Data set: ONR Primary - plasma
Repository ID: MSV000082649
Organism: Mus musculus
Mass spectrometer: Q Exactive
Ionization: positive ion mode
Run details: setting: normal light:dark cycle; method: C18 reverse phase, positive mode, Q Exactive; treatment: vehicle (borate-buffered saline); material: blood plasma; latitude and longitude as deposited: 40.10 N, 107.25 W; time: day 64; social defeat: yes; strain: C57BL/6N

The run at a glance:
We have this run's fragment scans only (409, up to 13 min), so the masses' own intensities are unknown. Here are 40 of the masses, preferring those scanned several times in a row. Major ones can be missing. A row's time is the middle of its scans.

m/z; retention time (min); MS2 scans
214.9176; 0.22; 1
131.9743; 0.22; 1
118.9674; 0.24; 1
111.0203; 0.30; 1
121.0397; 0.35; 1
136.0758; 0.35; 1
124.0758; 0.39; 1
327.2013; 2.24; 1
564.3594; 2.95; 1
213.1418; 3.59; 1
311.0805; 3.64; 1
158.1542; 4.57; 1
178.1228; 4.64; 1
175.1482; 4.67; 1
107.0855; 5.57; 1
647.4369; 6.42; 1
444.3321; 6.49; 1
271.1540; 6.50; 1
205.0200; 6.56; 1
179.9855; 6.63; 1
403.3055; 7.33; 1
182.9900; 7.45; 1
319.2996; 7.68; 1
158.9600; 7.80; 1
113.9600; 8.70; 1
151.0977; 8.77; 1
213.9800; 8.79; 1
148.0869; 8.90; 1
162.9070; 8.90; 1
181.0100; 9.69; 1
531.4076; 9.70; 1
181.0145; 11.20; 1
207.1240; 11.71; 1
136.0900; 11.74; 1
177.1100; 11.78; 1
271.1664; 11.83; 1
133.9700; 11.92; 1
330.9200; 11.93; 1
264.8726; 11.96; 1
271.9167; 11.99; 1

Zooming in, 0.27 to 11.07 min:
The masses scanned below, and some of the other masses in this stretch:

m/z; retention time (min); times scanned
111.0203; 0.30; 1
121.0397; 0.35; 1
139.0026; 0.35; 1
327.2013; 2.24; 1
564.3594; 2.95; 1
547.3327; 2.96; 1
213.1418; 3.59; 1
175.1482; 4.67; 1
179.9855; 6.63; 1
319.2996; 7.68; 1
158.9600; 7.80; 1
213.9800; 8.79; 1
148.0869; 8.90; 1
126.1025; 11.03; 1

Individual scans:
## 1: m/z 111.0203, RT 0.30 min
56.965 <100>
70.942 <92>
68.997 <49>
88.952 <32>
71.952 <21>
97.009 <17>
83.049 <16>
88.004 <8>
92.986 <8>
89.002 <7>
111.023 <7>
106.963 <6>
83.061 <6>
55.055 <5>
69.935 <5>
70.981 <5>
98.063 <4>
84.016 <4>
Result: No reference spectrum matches. Formula: undetermined.

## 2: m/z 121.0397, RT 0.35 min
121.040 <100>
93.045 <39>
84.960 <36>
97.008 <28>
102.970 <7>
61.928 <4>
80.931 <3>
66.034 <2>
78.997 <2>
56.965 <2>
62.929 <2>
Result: The ion is C6H5N2O+.

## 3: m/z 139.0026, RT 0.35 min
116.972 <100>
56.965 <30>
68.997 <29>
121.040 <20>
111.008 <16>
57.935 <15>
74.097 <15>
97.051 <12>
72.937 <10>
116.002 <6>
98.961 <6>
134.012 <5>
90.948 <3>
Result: Fragment formulas: 111.008 C5H3O3+, 68.997 C3HO2+. Ion formula probably C6H3O4+. Much of the strong signal is not assigned to this ion.

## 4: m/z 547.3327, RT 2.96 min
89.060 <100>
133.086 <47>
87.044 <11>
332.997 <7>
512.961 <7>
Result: Likely dodecaethylene glycol, OCCOCCOCCOCCOCCOCCOCCOCCOCCOCCOCCOCCO (C24H50O13, [M+H]+).
Structure candidates for C24H50O13 [M+H]+, most likely first: dodecaethylene glycol, OCCOCCOCCOCCOCCOCCOCCOCCOCCOCCOCCOCCO 83% | something else 17%

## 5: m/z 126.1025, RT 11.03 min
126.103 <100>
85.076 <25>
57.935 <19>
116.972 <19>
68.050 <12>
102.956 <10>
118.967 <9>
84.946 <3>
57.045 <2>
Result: Ion formula probably C6H12N3+. May be an in-source fragment.

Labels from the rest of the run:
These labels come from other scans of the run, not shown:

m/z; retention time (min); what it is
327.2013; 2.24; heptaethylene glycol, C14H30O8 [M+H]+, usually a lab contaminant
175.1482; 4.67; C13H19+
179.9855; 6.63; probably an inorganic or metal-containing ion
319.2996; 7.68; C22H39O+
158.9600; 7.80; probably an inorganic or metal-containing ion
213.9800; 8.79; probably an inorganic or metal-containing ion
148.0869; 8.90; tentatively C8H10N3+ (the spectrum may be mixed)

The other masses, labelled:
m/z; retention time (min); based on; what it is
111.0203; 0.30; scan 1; unlabelled
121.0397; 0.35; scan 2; probably C6H5N2O+
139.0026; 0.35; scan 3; tentatively C6H3O4+ (the spectrum may be mixed)
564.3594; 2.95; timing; probably [M+NH4]+ of the molecule that gives 547.3327 (likely dodecaethylene glycol), usually a lab contaminant
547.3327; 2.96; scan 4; likely dodecaethylene glycol, C24H50O13 [M+H]+, usually a lab contaminant
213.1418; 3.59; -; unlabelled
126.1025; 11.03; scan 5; tentatively C6H12N3+

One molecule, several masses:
- At 2.96 min, 2 masses probably come from one molecule, likely dodecaethylene glycol (C24H50O13), usually a lab contaminant: 547.3327 [M+H]+ and 564.3594 [M+NH4]+.